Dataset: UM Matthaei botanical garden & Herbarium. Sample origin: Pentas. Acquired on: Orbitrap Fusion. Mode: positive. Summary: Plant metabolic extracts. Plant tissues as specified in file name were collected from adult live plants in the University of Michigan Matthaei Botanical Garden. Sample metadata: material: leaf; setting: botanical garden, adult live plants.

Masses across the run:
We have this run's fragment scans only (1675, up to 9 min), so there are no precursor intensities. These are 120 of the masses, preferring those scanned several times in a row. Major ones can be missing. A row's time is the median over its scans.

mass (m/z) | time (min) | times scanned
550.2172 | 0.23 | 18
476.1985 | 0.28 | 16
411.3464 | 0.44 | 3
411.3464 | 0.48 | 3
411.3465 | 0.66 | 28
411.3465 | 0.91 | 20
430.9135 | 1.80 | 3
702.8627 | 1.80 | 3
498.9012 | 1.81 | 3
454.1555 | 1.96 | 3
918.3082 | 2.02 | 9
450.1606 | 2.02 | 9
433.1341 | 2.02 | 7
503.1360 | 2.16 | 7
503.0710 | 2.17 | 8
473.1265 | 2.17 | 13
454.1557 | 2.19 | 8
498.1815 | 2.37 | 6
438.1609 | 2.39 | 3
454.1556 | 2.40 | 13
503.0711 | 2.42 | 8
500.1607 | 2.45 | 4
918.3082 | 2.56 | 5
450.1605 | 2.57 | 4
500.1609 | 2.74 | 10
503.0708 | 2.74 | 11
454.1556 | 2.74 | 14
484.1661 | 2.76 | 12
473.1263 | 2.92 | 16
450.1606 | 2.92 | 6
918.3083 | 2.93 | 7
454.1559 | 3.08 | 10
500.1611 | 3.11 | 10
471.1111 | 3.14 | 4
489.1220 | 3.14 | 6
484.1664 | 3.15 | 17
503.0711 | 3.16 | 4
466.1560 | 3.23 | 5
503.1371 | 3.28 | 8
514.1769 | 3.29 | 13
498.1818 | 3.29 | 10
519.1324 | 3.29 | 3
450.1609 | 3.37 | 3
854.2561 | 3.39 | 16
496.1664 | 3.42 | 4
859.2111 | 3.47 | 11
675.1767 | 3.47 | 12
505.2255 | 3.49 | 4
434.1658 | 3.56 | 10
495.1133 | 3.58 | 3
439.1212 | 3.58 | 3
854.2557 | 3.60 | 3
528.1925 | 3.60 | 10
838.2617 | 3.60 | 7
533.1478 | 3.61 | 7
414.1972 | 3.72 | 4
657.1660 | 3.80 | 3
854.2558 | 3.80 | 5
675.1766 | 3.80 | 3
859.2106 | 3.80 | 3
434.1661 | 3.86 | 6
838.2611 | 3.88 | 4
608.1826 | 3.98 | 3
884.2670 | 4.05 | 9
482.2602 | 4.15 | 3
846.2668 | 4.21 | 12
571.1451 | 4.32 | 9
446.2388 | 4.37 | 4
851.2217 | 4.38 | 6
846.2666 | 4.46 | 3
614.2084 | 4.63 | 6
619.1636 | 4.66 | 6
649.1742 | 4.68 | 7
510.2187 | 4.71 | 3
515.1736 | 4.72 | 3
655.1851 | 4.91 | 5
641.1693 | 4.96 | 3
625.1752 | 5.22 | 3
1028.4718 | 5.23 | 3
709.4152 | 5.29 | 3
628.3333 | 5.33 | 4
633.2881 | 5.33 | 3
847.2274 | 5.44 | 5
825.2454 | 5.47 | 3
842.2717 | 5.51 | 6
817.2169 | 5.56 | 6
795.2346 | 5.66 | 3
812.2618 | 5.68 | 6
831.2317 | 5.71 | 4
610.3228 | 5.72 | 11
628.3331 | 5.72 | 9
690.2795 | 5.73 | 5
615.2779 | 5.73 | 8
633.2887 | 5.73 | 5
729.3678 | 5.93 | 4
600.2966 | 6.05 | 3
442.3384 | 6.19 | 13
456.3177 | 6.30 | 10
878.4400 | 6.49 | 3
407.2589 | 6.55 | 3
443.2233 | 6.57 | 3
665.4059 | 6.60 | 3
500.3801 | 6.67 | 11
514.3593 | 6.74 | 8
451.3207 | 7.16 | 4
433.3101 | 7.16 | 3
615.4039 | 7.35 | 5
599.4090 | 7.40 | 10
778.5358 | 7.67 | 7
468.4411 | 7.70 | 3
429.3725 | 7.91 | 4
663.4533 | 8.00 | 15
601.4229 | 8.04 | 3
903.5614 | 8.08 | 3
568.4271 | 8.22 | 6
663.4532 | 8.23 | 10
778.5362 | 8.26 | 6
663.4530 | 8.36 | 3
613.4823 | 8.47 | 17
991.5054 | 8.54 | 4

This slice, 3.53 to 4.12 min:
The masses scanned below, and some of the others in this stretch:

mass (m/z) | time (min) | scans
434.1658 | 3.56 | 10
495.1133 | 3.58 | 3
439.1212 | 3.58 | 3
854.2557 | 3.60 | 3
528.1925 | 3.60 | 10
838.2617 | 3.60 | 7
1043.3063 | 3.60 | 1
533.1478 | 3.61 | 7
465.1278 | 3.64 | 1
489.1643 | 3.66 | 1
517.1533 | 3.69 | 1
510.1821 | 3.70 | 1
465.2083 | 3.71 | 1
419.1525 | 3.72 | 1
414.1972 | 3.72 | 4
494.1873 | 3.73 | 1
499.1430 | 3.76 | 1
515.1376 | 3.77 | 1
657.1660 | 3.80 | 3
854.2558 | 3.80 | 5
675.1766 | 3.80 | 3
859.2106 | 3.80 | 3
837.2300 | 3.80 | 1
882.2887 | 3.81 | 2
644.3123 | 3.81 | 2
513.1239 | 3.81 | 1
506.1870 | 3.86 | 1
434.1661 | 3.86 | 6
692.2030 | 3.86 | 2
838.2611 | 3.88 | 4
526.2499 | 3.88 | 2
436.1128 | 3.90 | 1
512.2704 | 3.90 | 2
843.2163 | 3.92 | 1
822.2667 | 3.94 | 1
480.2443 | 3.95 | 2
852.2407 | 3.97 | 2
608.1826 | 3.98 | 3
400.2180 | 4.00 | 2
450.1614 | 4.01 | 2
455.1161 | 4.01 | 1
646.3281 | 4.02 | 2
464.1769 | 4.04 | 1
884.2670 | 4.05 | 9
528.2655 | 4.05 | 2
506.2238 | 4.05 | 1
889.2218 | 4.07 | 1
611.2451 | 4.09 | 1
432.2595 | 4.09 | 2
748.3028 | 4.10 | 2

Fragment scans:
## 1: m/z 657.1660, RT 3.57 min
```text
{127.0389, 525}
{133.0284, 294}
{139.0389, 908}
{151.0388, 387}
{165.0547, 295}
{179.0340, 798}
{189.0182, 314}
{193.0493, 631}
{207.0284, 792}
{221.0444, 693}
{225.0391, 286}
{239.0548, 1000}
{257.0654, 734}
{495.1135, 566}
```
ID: Tentative composition C28H33O18+.
Annotated peaks: 127.0389 C6H7O3+ | 133.0284 C8H5O2+ | 139.0389 C7H7O3+ | 151.0388 C8H7O3+ | 165.0547 C9H9O3+ | 179.0340 C9H7O4+ | 193.0493 C10H9O4+ | 207.0284 C10H7O5+ | 221.0444 C11H9O5+ | 225.0391 C10H9O6+ | 239.0548 C11H11O6+ | 257.0654 C11H13O7+ | 495.1135 C22H23O13+

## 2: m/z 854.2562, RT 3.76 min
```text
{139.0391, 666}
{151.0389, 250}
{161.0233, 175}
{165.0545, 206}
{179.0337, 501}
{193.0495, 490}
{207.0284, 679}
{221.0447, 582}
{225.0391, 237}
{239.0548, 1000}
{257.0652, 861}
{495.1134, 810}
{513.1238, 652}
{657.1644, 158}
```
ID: Likely formula C34H44O24 ([M+NH4]+, ion C34H48NO24+).
Annotated peaks: 139.0391 C7H7O3+ | 151.0389 C8H7O3+ | 161.0233 C9H5O3+ | 165.0545 C9H9O3+ | 179.0337 C9H7O4+ | 193.0495 C10H9O4+ | 207.0284 C10H7O5+ | 221.0447 C11H9O5+ | 225.0391 C10H9O6+ | 239.0548 C11H11O6+ | 257.0652 C11H13O7+ | 495.1134 C22H23O13+ | 513.1238 C22H25O14+ | 657.1644 C28H33O18+
Chance of each structure for C34H44O24 [M+NH4]+: 11% COC(=O)C1=COC(OC2OC(CO)C(O)C(O)C2O)C2C1C1OC1C2(O)C(O)OC=C1C2OC2C2(O)C(C(=O)OC)=COC(OC3OC(CO)C(O)C(O)C3O)C12 (in silico) | 89% something else

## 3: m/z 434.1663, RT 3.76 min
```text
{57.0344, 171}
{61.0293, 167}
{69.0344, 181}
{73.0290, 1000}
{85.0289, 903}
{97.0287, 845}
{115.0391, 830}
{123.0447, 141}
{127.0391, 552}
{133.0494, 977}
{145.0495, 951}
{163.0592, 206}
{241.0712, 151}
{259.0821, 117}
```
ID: Likely formula C18H24O11 ([M+NH4]+, ion C18H28NO11+). Class: Organooxygen compounds.
Annotated peaks: 57.0344 C3H5O+ | 61.0293 C2H5O2+ | 69.0344 C4H5O+ | 73.0290 C3H5O2+ | 85.0289 C4H5O2+ | 97.0287 C5H5O2+ | 115.0391 C5H7O3+ | 123.0447 C7H7O2+ | 127.0391 C6H7O3+ | 133.0494 C5H9O4+ | 145.0495 C6H9O4+ | 241.0712 C11H13O6+ | 259.0821 C11H15O7+
Chance of each structure for C18H24O11 [M+NH4]+: 49% O=C(OC1OC(COC2OCC(O)C(O)C2O)C(O)C(O)C1O)c1ccccc1 | 7% Paeonicluside, O=Cc1ccccc1OC1OC(COC2OCC(O)C(O)C2O)C(O)C(O)C1O | 44% something else

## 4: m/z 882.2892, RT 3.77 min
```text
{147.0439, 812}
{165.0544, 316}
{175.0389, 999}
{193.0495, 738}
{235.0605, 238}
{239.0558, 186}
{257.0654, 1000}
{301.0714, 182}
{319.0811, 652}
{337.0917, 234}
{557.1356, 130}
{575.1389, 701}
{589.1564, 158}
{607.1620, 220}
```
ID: [2M+NH4]+ of C18H24O12; a weak lead is Licoagroside B, Cc1occc(=O)c1OC1OC(COC(=O)CC(C)(O)CC(=O)O)C(O)C(O)C1O or something close to it. This ion alone may not settle the call.
Annotated peaks: 147.0439 C9H7O2+ | 165.0544 C9H9O3+ | 175.0389 C10H7O3+ | 193.0495 C10H9O4+ | 235.0605 C12H11O5+ | 239.0558 C11H11O6+ | 257.0654 C11H13O7+ | 301.0714 C16H13O6+ | 319.0811 C16H15O7+ | 337.0917 C16H17O8+ | 557.1356 C20H29O18+ | 607.1620 C20H33NO20+•

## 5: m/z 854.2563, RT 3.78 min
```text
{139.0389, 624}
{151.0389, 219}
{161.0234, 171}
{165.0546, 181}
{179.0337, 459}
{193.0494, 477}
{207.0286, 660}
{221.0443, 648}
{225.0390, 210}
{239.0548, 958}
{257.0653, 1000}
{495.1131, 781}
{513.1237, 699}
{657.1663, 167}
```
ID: Likely formula C34H44O24 ([M+NH4]+, ion C34H48NO24+).
Annotated peaks: 139.0389 C7H7O3+ | 151.0389 C8H7O3+ | 161.0234 C9H5O3+ | 165.0546 C9H9O3+ | 179.0337 C9H7O4+ | 193.0494 C10H9O4+ | 207.0286 C10H7O5+ | 221.0443 C11H9O5+ | 225.0390 C10H9O6+ | 239.0548 C11H11O6+ | 257.0653 C11H13O7+ | 495.1131 C22H23O13+ | 513.1237 C22H25O14+ | 657.1663 C28H33O18+
Chance of each structure for C34H44O24 [M+NH4]+: 11% COC(=O)C1=COC(OC2OC(CO)C(O)C(O)C2O)C2C1C1OC1C2(O)C(O)OC=C1C2OC2C2(O)C(C(=O)OC)=COC(OC3OC(CO)C(O)C(O)C3O)C12 (in silico) | 89% something else

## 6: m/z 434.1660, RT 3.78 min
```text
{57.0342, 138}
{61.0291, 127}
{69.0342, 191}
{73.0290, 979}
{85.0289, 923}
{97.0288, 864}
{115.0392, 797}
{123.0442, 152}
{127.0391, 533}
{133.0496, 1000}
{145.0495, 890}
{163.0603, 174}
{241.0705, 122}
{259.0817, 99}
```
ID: Likely formula C18H24O11 ([M+NH4]+, ion C18H28NO11+).
Annotated peaks: 57.0342 C3H5O+ | 61.0291 C2H5O2+ | 69.0342 C4H5O+ | 73.0290 C3H5O2+ | 85.0289 C4H5O2+ | 97.0288 C5H5O2+ | 115.0392 C5H7O3+ | 123.0442 C7H7O2+ | 127.0391 C6H7O3+ | 133.0496 C5H9O4+ | 145.0495 C6H9O4+ | 163.0603 C6H11O5+ | 241.0705 C11H13O6+ | 259.0817 C11H15O7+
Chance of each structure for C18H24O11 [M+NH4]+: 49% O=C(OC1OC(COC2OCC(O)C(O)C2O)C(O)C(O)C1O)c1ccccc1 | 7% Paeonicluside, O=Cc1ccccc1OC1OC(COC2OCC(O)C(O)C2O)C(O)C(O)C1O | 44% something else

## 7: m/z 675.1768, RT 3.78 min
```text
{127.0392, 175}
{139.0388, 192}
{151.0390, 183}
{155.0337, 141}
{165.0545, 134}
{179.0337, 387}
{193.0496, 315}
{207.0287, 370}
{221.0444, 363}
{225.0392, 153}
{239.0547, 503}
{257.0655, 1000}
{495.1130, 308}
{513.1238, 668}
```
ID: Tentative composition C28H35O19+. This ion alone may not settle the call.
Annotated peaks: 127.0392 C6H7O3+ | 139.0388 C7H7O3+ | 151.0390 C8H7O3+ | 155.0337 C7H7O4+ | 165.0545 C9H9O3+ | 179.0337 C9H7O4+ | 193.0496 C10H9O4+ | 207.0287 C10H7O5+ | 221.0444 C11H9O5+ | 225.0392 C10H9O6+ | 239.0547 C11H11O6+ | 257.0655 C11H13O7+ | 495.1130 C22H23O13+ | 513.1238 C22H25O14+

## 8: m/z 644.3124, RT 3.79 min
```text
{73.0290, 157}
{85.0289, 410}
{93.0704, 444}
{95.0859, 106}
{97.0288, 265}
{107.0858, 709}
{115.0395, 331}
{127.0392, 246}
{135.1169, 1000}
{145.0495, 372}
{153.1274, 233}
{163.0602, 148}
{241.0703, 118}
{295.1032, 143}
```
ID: Likely formula C27H46O16 ([M+NH4]+, ion C27H50NO16+).
Annotated peaks: 73.0290 C3H5O2+ | 85.0289 C4H5O2+ | 93.0704 C7H9+ | 95.0859 C7H11+ | 97.0288 C5H5O2+ | 107.0858 C8H11+ | 115.0395 C5H7O3+ | 127.0392 C6H7O3+ | 135.1169 C10H15+ | 145.0495 C6H9O4+ | 153.1274 C10H17O+ | 163.0602 C6H11O5+ | 241.0703 C11H13O6+ | 295.1032 C11H19O9+

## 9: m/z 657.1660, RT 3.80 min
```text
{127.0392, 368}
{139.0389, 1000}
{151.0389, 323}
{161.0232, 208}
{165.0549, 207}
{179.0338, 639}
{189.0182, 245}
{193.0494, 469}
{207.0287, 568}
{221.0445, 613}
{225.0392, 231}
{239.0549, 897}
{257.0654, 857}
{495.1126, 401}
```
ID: Tentative composition C28H33O18+.
Annotated peaks: 127.0392 C6H7O3+ | 139.0389 C7H7O3+ | 151.0389 C8H7O3+ | 161.0232 C9H5O3+ | 165.0549 C9H9O3+ | 179.0338 C9H7O4+ | 193.0494 C10H9O4+ | 207.0287 C10H7O5+ | 221.0445 C11H9O5+ | 225.0392 C10H9O6+ | 239.0549 C11H11O6+ | 257.0654 C11H13O7+ | 495.1126 C22H23O13+

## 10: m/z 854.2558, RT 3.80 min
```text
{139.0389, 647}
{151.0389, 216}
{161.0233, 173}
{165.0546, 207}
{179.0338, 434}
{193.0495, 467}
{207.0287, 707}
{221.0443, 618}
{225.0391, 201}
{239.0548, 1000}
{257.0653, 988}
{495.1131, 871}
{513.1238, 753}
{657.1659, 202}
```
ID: Likely formula C34H44O24 ([M+NH4]+, ion C34H48NO24+).
Annotated peaks: 139.0389 C7H7O3+ | 151.0389 C8H7O3+ | 161.0233 C9H5O3+ | 165.0546 C9H9O3+ | 179.0338 C9H7O4+ | 193.0495 C10H9O4+ | 207.0287 C10H7O5+ | 221.0443 C11H9O5+ | 225.0391 C10H9O6+ | 239.0548 C11H11O6+ | 257.0653 C11H13O7+ | 495.1131 C22H23O13+ | 513.1238 C22H25O14+ | 657.1659 C28H33O18+
Chance of each structure for C34H44O24 [M+NH4]+: 11% COC(=O)C1=COC(OC2OC(CO)C(O)C(O)C2O)C2C1C1OC1C2(O)C(O)OC=C1C2OC2C2(O)C(C(=O)OC)=COC(OC3OC(CO)C(O)C(O)C3O)C12 (in silico) | 89% something else

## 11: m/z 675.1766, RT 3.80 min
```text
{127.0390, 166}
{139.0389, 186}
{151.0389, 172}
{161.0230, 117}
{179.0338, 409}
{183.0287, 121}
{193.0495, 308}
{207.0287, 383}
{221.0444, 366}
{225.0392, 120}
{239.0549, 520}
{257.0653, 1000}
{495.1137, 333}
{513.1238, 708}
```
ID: Tentative composition C28H35O19+. This ion alone may not settle the call.
Annotated peaks: 127.0390 C6H7O3+ | 139.0389 C7H7O3+ | 151.0389 C8H7O3+ | 161.0230 C9H5O3+ | 179.0338 C9H7O4+ | 183.0287 C8H7O5+ | 193.0495 C10H9O4+ | 207.0287 C10H7O5+ | 221.0444 C11H9O5+ | 225.0392 C10H9O6+ | 239.0549 C11H11O6+ | 257.0653 C11H13O7+ | 495.1137 C22H23O13+ | 513.1238 C22H25O14+

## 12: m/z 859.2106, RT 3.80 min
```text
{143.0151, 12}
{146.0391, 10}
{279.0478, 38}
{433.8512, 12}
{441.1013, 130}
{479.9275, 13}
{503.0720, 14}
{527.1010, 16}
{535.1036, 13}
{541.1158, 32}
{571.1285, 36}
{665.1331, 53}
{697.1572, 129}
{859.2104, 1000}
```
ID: Comes out with scan 2, and the two masses fit one molecule, C34H44O24, as [M+NH4]+ there and [M+Na]+ here. So this ion is probably C34H44NaO24+.
Annotated peaks: 279.0478 C11H12NaO7+ | 527.1010 C20H24NaO15+ | 541.1158 C21H26NaO15+ | 665.1331 C27H30NaO18+ | 697.1572 C28H34NaO19+ | 859.2104 precursor

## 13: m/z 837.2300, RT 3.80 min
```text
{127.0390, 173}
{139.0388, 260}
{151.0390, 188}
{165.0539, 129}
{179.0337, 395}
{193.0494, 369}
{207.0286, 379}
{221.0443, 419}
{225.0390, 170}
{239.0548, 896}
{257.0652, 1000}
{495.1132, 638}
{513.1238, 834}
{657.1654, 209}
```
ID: Comes out with scan 2, and the two masses fit one molecule, C34H44O24, as [M+NH4]+ there and [M+H]+ here. That would make the ion C34H45O24+.
Annotated peaks: 127.0390 C6H7O3+ | 139.0388 C7H7O3+ | 151.0390 C8H7O3+ | 165.0539 C9H9O3+ | 179.0337 C9H7O4+ | 193.0494 C10H9O4+ | 207.0286 C10H7O5+ | 221.0443 C11H9O5+ | 225.0390 C10H9O6+ | 239.0548 C11H11O6+ | 257.0652 C11H13O7+ | 495.1132 C22H23O13+ | 513.1238 C22H25O14+ | 657.1654 C28H33O18+

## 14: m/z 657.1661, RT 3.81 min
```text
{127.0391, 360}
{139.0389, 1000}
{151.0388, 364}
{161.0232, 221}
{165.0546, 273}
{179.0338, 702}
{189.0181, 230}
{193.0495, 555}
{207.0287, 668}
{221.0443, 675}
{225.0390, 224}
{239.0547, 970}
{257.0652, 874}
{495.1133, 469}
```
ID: Tentative composition C28H33O18+.
Annotated peaks: 127.0391 C6H7O3+ | 139.0389 C7H7O3+ | 151.0388 C8H7O3+ | 161.0232 C9H5O3+ | 165.0546 C9H9O3+ | 179.0338 C9H7O4+ | 193.0495 C10H9O4+ | 207.0287 C10H7O5+ | 221.0443 C11H9O5+ | 225.0390 C10H9O6+ | 239.0547 C11H11O6+ | 257.0652 C11H13O7+ | 495.1133 C22H23O13+

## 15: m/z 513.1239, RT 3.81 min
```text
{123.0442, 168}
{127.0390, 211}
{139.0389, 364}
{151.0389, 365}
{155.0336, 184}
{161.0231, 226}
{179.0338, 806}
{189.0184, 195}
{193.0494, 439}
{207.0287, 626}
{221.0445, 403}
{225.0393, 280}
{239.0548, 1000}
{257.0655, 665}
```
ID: Composition C22H25O14+; not identified further.
Annotated peaks: 123.0442 C7H7O2+ | 127.0390 C6H7O3+ | 139.0389 C7H7O3+ | 151.0389 C8H7O3+ | 155.0336 C7H7O4+ | 161.0231 C9H5O3+ | 179.0338 C9H7O4+ | 193.0494 C10H9O4+ | 207.0287 C10H7O5+ | 221.0445 C11H9O5+ | 225.0393 C10H9O6+ | 239.0548 C11H11O6+ | 257.0655 C11H13O7+

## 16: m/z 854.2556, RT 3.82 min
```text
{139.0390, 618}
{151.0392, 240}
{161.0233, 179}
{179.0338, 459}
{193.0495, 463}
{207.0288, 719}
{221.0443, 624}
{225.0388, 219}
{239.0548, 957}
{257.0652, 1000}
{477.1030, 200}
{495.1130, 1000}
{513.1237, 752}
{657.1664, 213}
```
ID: Likely formula C34H44O24 ([M+NH4]+, ion C34H48NO24+).
Annotated peaks: 139.0390 C7H7O3+ | 151.0392 C8H7O3+ | 161.0233 C9H5O3+ | 179.0338 C9H7O4+ | 193.0495 C10H9O4+ | 207.0288 C10H7O5+ | 221.0443 C11H9O5+ | 225.0388 C10H9O6+ | 239.0548 C11H11O6+ | 257.0652 C11H13O7+ | 477.1030 C22H21O12+ | 495.1130 C22H23O13+ | 513.1237 C22H25O14+ | 657.1664 C28H33O18+
Chance of each structure for C34H44O24 [M+NH4]+: 11% COC(=O)C1=COC(OC2OC(CO)C(O)C(O)C2O)C2C1C1OC1C2(O)C(O)OC=C1C2OC2C2(O)C(C(=O)OC)=COC(OC3OC(CO)C(O)C(O)C3O)C12 (in silico) | 89% something else

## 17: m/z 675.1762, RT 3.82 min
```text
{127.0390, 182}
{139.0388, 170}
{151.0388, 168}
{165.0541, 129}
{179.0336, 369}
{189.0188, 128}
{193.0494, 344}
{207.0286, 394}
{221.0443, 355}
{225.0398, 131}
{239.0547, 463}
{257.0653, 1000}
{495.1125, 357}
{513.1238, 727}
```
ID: Tentative composition C28H35O19+. This ion alone may not settle the call.
Annotated peaks: 127.0390 C6H7O3+ | 139.0388 C7H7O3+ | 151.0388 C8H7O3+ | 165.0541 C9H9O3+ | 179.0336 C9H7O4+ | 193.0494 C10H9O4+ | 207.0286 C10H7O5+ | 221.0443 C11H9O5+ | 225.0398 C10H9O6+ | 239.0547 C11H11O6+ | 257.0653 C11H13O7+ | 495.1125 C22H23O13+ | 513.1238 C22H25O14+

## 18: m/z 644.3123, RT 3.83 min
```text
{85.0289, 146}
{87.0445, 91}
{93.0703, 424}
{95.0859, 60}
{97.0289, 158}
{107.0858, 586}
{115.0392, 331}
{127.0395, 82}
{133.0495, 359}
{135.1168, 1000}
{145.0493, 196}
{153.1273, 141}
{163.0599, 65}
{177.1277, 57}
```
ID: Likely formula C27H46O16 ([M+NH4]+, ion C27H50NO16+).
Annotated peaks: 85.0289 C4H5O2+ | 87.0445 C4H7O2+ | 93.0703 C7H9+ | 95.0859 C7H11+ | 97.0289 C5H5O2+ | 107.0858 C8H11+ | 115.0392 C5H7O3+ | 127.0395 C6H7O3+ | 133.0495 C5H9O4+ | 135.1168 C10H15+ | 145.0493 C6H9O4+ | 153.1273 C10H17O+ | 163.0599 C6H11O5+ | 177.1277 C12H17O+

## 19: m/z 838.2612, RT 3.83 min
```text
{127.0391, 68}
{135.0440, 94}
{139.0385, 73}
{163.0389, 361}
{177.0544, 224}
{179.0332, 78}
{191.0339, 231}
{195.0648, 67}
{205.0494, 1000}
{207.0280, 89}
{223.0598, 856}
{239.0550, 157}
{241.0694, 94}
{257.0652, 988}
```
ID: Likely formula C34H44O23 ([M+NH4]+, ion C34H48NO23+).
Annotated peaks: 127.0391 C6H7O3+ | 135.0440 C8H7O2+ | 139.0385 C7H7O3+ | 163.0389 C9H7O3+ | 177.0544 C10H9O3+ | 179.0332 C9H7O4+ | 191.0339 C10H7O4+ | 195.0648 C10H11O4+ | 205.0494 C11H9O4+ | 223.0598 C11H11O5+ | 239.0550 C11H11O6+ | 257.0652 C11H13O7+
Chance of each structure for C34H44O23 [M+NH4]+: 24% COC(=O)C1=COC(OC2OC(CO)C(O)C(O)C2O)C2C(=COC(O)C3(O)C4OC4C4C(C(=O)OC)=COC(OC5OC(CO)C(O)C(O)C5O)C43)C3OC3C12 | 76% something else

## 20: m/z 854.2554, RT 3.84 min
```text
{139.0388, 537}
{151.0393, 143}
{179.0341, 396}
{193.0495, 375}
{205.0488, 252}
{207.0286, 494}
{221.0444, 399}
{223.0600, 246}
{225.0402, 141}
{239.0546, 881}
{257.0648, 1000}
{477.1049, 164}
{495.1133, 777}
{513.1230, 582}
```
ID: Likely formula C34H44O24 ([M+NH4]+, ion C34H48NO24+). Class: Organooxygen compounds.
Annotated peaks: 139.0388 C7H7O3+ | 151.0393 C8H7O3+ | 179.0341 C9H7O4+ | 193.0495 C10H9O4+ | 205.0488 C11H9O4+ | 207.0286 C10H7O5+ | 221.0444 C11H9O5+ | 223.0600 C11H11O5+ | 225.0402 C10H9O6+ | 239.0546 C11H11O6+ | 257.0648 C11H13O7+ | 477.1049 C22H21O12+ | 495.1133 C22H23O13+ | 513.1230 C22H25O14+
Chance of each structure for C34H44O24 [M+NH4]+: 11% COC(=O)C1=COC(OC2OC(CO)C(O)C(O)C2O)C2C1C1OC1C2(O)C(O)OC=C1C2OC2C2(O)C(C(=O)OC)=COC(OC3OC(CO)C(O)C(O)C3O)C12 (in silico) | 89% something else

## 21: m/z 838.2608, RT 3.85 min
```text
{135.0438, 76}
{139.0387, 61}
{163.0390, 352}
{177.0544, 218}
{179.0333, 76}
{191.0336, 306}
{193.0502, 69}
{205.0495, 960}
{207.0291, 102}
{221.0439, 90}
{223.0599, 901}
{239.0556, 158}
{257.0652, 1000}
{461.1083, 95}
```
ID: Likely formula C34H44O23 ([M+NH4]+, ion C34H48NO23+).
Annotated peaks: 135.0438 C8H7O2+ | 139.0387 C7H7O3+ | 163.0390 C9H7O3+ | 177.0544 C10H9O3+ | 179.0333 C9H7O4+ | 191.0336 C10H7O4+ | 193.0502 C10H9O4+ | 205.0495 C11H9O4+ | 207.0291 C10H7O5+ | 221.0439 C11H9O5+ | 223.0599 C11H11O5+ | 239.0556 C11H11O6+ | 257.0652 C11H13O7+ | 461.1083 C22H21O11+
Chance of each structure for C34H44O23 [M+NH4]+: 24% COC(=O)C1=COC(OC2OC(CO)C(O)C(O)C2O)C2C(=COC(O)C3(O)C4OC4C4C(C(=O)OC)=COC(OC5OC(CO)C(O)C(O)C5O)C43)C3OC3C12 | 76% something else

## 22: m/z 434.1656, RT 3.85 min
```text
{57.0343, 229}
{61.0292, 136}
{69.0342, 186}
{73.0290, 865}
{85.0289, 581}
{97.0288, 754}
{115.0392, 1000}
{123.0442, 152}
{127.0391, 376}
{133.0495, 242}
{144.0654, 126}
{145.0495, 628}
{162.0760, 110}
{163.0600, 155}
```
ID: Likely formula C18H24O11 ([M+NH4]+, ion C18H28NO11+).
Annotated peaks: 57.0343 C3H5O+ | 61.0292 C2H5O2+ | 69.0342 C4H5O+ | 73.0290 C3H5O2+ | 85.0289 C4H5O2+ | 97.0288 C5H5O2+ | 115.0392 C5H7O3+ | 123.0442 C7H7O2+ | 127.0391 C6H7O3+ | 133.0495 C5H9O4+ | 145.0495 C6H9O4+ | 162.0760 C6H12NO4+ | 163.0600 C6H11O5+
Chance of each structure for C18H24O11 [M+NH4]+: 49% O=C(OC1OC(COC2OCC(O)C(O)C2O)C(O)C(O)C1O)c1ccccc1 | 7% Paeonicluside, O=Cc1ccccc1OC1OC(COC2OCC(O)C(O)C2O)C(O)C(O)C1O | 44% something else

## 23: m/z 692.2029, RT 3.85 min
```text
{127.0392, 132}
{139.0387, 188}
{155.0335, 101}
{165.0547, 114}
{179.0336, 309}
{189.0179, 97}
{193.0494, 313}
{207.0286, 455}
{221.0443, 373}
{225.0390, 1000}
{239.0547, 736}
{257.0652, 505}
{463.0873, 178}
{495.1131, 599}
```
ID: Low-mass fragments fit 127.0392 C6H7O3+.

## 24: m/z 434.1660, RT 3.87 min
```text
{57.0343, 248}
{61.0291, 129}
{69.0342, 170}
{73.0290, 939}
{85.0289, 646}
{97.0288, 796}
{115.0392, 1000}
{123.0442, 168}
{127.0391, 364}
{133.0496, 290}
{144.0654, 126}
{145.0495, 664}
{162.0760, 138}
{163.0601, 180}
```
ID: Likely formula C18H24O11 ([M+NH4]+, ion C18H28NO11+).
Annotated peaks: 57.0343 C3H5O+ | 61.0291 C2H5O2+ | 69.0342 C4H5O+ | 73.0290 C3H5O2+ | 85.0289 C4H5O2+ | 97.0288 C5H5O2+ | 115.0392 C5H7O3+ | 123.0442 C7H7O2+ | 127.0391 C6H7O3+ | 133.0496 C5H9O4+ | 145.0495 C6H9O4+ | 162.0760 C6H12NO4+ | 163.0601 C6H11O5+
Chance of each structure for C18H24O11 [M+NH4]+: 49% O=C(OC1OC(COC2OCC(O)C(O)C2O)C(O)C(O)C1O)c1ccccc1 | 7% Paeonicluside, O=Cc1ccccc1OC1OC(COC2OCC(O)C(O)C2O)C(O)C(O)C1O | 44% something else

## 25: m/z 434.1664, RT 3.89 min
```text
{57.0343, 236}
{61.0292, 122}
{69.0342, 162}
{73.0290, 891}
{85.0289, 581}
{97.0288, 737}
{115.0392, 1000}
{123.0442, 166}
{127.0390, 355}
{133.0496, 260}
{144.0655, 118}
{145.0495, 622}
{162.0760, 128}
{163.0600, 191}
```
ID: Likely formula C18H24O11 ([M+NH4]+, ion C18H28NO11+).
Annotated peaks: 57.0343 C3H5O+ | 61.0292 C2H5O2+ | 69.0342 C4H5O+ | 73.0290 C3H5O2+ | 85.0289 C4H5O2+ | 97.0288 C5H5O2+ | 115.0392 C5H7O3+ | 123.0442 C7H7O2+ | 127.0390 C6H7O3+ | 133.0496 C5H9O4+ | 145.0495 C6H9O4+ | 162.0760 C6H12NO4+ | 163.0600 C6H11O5+
Chance of each structure for C18H24O11 [M+NH4]+: 49% O=C(OC1OC(COC2OCC(O)C(O)C2O)C(O)C(O)C1O)c1ccccc1 | 7% Paeonicluside, O=Cc1ccccc1OC1OC(COC2OCC(O)C(O)C2O)C(O)C(O)C1O | 44% something else

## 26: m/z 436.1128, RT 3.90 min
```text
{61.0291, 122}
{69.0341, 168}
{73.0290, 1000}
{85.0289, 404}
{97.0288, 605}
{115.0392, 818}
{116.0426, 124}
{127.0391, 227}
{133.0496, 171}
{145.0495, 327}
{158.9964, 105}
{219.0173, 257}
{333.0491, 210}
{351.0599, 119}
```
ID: Tentative composition C13H26NO13S+.
Annotated peaks: 61.0291 C2H5O2+ | 69.0341 C4H5O+ | 73.0290 C3H5O2+ | 85.0289 C4H5O2+ | 97.0288 C5H5O2+ | 115.0392 C5H7O3+ | 127.0391 C6H7O3+ | 133.0496 C5H9O4+ | 145.0495 C6H9O4+ | 158.9964 C2H7O6S+ | 219.0173 C4H11O8S+ | 333.0491 C9H17O11S+ | 351.0599 C9H19O12S+ (loss of C4H7NO)
Chance of each structure: 38% COC1OC2COC(C1O)C2OC1OC(CO)C(OS(=O)(=O)O)C(O)C1O as [M+NH4]+ | 3% NS(=O)(=O)OCC1OC(OCC2C(CO)OC(O)C(O)C2O)C(O)C(O)C1O as [M+H]+ | 59% something else

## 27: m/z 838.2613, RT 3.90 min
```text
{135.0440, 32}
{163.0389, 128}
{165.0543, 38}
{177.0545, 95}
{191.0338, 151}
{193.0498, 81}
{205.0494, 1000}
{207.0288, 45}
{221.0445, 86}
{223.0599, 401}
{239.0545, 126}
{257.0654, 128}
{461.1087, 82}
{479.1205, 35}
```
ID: Likely formula C34H44O23 ([M+NH4]+, ion C34H48NO23+).
Annotated peaks: 163.0389 C9H7O3+ | 177.0545 C10H9O3+ | 191.0338 C10H7O4+ | 193.0498 C10H9O4+ | 205.0494 C11H9O4+ | 207.0288 C10H7O5+ | 221.0445 C11H9O5+ | 223.0599 C11H11O5+ | 239.0545 C11H11O6+ | 257.0654 C11H13O7+ | 461.1087 C22H21O11+
Chance of each structure for C34H44O23 [M+NH4]+: 24% COC(=O)C1=COC(OC2OC(CO)C(O)C(O)C2O)C2C(=COC(O)C3(O)C4OC4C4C(C(=O)OC)=COC(OC5OC(CO)C(O)C(O)C5O)C43)C3OC3C12 | 76% something else

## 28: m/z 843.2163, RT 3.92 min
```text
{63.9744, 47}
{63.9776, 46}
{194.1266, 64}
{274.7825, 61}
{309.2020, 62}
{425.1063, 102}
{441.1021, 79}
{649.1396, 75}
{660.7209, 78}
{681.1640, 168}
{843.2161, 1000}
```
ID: Elutes with scan 19, and together they fit one molecule, C34H44O23, as [M+NH4]+ there and [M+Na]+ here. So this ion is probably C34H44NaO23+.
Annotated peaks: 649.1396 C27H30NaO17+ | 681.1640 C28H34NaO18+ | 843.2161 precursor

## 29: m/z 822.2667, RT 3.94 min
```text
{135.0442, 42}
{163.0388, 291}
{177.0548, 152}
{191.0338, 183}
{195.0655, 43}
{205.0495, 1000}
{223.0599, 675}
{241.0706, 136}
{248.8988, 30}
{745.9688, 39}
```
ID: Likely formula C34H44O22 ([M+NH4]+, ion C34H48NO22+).
Annotated peaks: 135.0442 C8H7O2+ | 163.0388 C9H7O3+ | 177.0548 C10H9O3+ | 191.0338 C10H7O4+ | 195.0655 C10H11O4+ | 205.0495 C11H9O4+ | 223.0599 C11H11O5+ | 241.0706 C11H13O6+

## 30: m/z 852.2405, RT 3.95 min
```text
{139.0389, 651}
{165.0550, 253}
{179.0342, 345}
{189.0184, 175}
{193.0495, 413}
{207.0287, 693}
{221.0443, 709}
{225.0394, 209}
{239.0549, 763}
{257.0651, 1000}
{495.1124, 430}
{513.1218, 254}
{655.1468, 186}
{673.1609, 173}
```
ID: Unknown.

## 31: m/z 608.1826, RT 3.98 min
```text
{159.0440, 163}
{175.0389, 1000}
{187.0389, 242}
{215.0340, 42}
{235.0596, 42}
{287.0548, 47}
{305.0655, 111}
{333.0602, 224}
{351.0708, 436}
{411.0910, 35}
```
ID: Ranked ion formulas (unconfirmed): C24H34NO17+, score 0.88. If C24H34NO17+: assigned product ions: 351.0708 C16H15O9+, 333.0602 C16H13O8+, 305.0655 C15H13O7+, 287.0548 C15H11O6+, 235.0596 C12H11O5+, 215.0340 C12H7O4+, 187.0389 C11H7O3+, 175.0389 C10H7O3+, 159.0440 C10H7O2+.

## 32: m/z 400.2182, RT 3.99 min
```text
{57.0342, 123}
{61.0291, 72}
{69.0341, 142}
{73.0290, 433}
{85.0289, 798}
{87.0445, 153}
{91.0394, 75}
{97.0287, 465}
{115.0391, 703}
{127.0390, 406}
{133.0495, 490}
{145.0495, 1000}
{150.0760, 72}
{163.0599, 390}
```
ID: Likely formula C16H30O10 ([M+NH4]+, ion C16H34NO10+).
Annotated peaks: 57.0342 C3H5O+ | 61.0291 C2H5O2+ | 69.0341 C4H5O+ | 73.0290 C3H5O2+ | 85.0289 C4H5O2+ | 87.0445 C4H7O2+ | 91.0394 C3H7O3+ | 97.0287 C5H5O2+ | 115.0391 C5H7O3+ | 127.0390 C6H7O3+ | 133.0495 C5H9O4+ | 145.0495 C6H9O4+ | 150.0760 C5H12NO4+ | 163.0599 C6H11O5+
Chance of each structure for C16H30O10 [M+NH4]+: 10% CC(C)CCOC1OC(COC2OCC(O)C(O)C2O)C(O)C(O)C1O | 8% CCCCCOC1OC(COC2OCC(O)C(O)C2O)C(O)C(O)C1O (in silico) | 82% something else

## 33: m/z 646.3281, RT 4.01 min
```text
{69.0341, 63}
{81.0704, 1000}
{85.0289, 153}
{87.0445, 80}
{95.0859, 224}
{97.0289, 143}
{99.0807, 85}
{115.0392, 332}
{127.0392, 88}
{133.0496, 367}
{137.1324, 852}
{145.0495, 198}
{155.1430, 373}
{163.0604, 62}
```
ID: Likely formula C27H48O16 ([M+NH4]+, ion C27H52NO16+).
Annotated peaks: 69.0341 C4H5O+ | 81.0704 C6H9+ | 85.0289 C4H5O2+ | 87.0445 C4H7O2+ | 95.0859 C7H11+ | 97.0289 C5H5O2+ | 99.0807 C6H11O+ | 115.0392 C5H7O3+ | 127.0392 C6H7O3+ | 133.0496 C5H9O4+ | 137.1324 C10H17+ | 145.0495 C6H9O4+ | 155.1430 C10H19O+ | 163.0604 C6H11O5+

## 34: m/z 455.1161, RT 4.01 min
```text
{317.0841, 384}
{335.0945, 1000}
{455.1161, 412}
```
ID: Likely formula C18H24O12 ([M+Na]+, ion C18H24NaO12+).
Annotated peaks: 317.0841 C11H18NaO9+ | 335.0945 C11H20NaO10+ | 455.1161 precursor
Chance of each structure for C18H24O12 [M+Na]+: 14% O=C(OC1OC(COC2OCC(O)C(O)C2O)C(O)C(O)C1O)c1ccccc1O (in silico) | 6% O=C(O)c1ccccc1OC1OC(COC2OCC(O)C(O)C2O)C(O)C(O)C1O (in silico) | 80% something else

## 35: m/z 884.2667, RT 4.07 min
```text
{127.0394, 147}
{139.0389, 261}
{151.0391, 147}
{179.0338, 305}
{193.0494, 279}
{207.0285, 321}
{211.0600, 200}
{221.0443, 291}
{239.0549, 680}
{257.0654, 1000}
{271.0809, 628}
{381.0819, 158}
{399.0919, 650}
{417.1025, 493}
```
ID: Low-mass fragments fit 127.0394 C6H7O3+.

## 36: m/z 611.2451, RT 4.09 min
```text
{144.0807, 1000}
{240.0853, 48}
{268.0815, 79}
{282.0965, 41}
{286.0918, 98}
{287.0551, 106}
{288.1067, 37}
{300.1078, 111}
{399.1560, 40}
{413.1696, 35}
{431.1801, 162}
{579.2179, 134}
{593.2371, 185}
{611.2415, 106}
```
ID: Tentative composition C28H39N2O13+. This ion alone may not settle the call.
Annotated peaks: 144.0807 C10H10N+ | 268.0815 C12H14NO6+ | 282.0965 C13H16NO6+ | 286.0918 C12H16NO7+ | 287.0551 C15H11O6+ | 300.1078 C13H18NO7+ | 431.1801 C22H27N2O7+ | 579.2179 C27H35N2O12+ (loss of CH4O) | 593.2371 C28H37N2O12+ (loss of H2O) | 611.2415 precursor

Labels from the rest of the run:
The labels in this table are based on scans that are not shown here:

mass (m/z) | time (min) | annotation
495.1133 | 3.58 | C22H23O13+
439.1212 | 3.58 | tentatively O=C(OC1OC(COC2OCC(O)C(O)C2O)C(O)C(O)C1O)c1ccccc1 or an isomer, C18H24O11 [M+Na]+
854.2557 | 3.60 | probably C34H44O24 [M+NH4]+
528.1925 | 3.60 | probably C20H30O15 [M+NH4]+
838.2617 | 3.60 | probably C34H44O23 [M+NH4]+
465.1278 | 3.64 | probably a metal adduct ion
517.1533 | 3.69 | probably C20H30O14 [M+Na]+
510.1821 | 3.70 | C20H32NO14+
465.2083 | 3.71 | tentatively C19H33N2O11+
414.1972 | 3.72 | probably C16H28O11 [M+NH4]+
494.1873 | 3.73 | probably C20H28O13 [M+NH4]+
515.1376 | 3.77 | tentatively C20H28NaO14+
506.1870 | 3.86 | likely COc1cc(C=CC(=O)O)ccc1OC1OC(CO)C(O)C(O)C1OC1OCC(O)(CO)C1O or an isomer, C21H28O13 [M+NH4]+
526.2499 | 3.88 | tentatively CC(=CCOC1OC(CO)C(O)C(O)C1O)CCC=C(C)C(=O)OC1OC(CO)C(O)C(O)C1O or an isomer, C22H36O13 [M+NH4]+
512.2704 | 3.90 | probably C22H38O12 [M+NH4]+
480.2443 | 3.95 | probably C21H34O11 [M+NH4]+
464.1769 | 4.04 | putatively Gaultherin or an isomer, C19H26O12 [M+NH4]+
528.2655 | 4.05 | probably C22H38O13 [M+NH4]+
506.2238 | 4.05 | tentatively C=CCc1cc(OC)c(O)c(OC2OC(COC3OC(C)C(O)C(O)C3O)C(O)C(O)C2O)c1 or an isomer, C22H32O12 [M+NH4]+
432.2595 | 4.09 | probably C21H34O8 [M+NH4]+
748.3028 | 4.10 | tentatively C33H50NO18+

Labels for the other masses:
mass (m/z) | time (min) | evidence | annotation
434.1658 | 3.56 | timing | probably [M+NH4]+ of the molecule that gives 439.1212 (C18H24O11)
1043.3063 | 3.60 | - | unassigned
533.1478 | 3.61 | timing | probably [M+Na]+ of the molecule that gives 528.1925 (C20H30O15)
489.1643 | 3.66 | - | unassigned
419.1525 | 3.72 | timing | probably [M+Na]+ of the molecule that gives 414.1972 (C16H28O11)
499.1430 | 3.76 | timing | probably [M+Na]+ of the molecule that gives 494.1873 (C20H28O13)
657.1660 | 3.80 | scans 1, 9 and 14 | tentatively C28H33O18+
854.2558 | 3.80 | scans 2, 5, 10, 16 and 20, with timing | probably [M+NH4]+ of the molecule that gives 837.2300 (C34H44O24)
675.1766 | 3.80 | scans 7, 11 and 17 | tentatively C28H35O19+
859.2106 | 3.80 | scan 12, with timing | probably [M+Na]+ of the molecule that gives 837.2300 (C34H44O24)
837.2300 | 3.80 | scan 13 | probably C34H44O24 [M+H]+
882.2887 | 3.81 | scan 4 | tentatively Licoagroside B or an isomer, C18H24O12 [2M+NH4]+
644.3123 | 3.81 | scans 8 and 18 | probably C27H46O16 [M+NH4]+
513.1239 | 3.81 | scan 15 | C22H25O14+
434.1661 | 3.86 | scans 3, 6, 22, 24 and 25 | probably C18H24O11 [M+NH4]+
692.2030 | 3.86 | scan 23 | unassigned
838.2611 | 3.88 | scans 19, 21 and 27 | probably C34H44O23 [M+NH4]+
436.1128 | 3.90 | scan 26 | tentatively C13H26NO13S+
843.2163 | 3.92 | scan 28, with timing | probably [M+Na]+ of the molecule that gives 838.2611 (C34H44O23)
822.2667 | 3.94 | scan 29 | probably C34H44O22 [M+NH4]+
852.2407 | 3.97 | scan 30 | unassigned
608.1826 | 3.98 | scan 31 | unassigned
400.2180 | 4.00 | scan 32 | probably C16H30O10 [M+NH4]+
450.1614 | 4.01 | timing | probably [M+NH4]+ of the molecule that gives 455.1161 (C18H24O12)
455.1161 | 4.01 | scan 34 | probably C18H24O12 [M+Na]+
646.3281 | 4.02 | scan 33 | probably C27H48O16 [M+NH4]+
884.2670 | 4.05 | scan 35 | unassigned
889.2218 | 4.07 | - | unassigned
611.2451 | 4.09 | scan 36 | tentatively C28H39N2O13+

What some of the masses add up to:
- At 3.58 min, 2 masses probably come from one molecule, tentatively O=C(OC1OC(COC2OCC(O)C(O)C2O)C(O)C(O)C1O)c1ccccc1 or an isomer (C18H24O11): 439.1212 [M+Na]+ and 434.1658 [M+NH4]+.
- At 3.60 min, 2 masses probably come from one molecule, C20H30O15: 528.1925 [M+NH4]+ and 533.1478 [M+Na]+.
- At 3.72 min, 2 masses probably come from one molecule, C16H28O11: 414.1972 [M+NH4]+ and 419.1525 [M+Na]+.
- At 3.73 min, 2 masses probably come from one molecule, C20H28O13: 494.1873 [M+NH4]+ and 499.1430 [M+Na]+.
- At 3.80 min, 3 masses probably come from one molecule, C34H44O24: 837.2300 [M+H]+, 859.2106 [M+Na]+ and 854.2558 [M+NH4]+.
- At 3.88 min, 2 masses probably come from one molecule, C34H44O23: 838.2611 [M+NH4]+ and 843.2163 [M+Na]+.
- At 4.01 min, 2 masses probably come from one molecule, C18H24O12: 455.1161 [M+Na]+ and 450.1614 [M+NH4]+.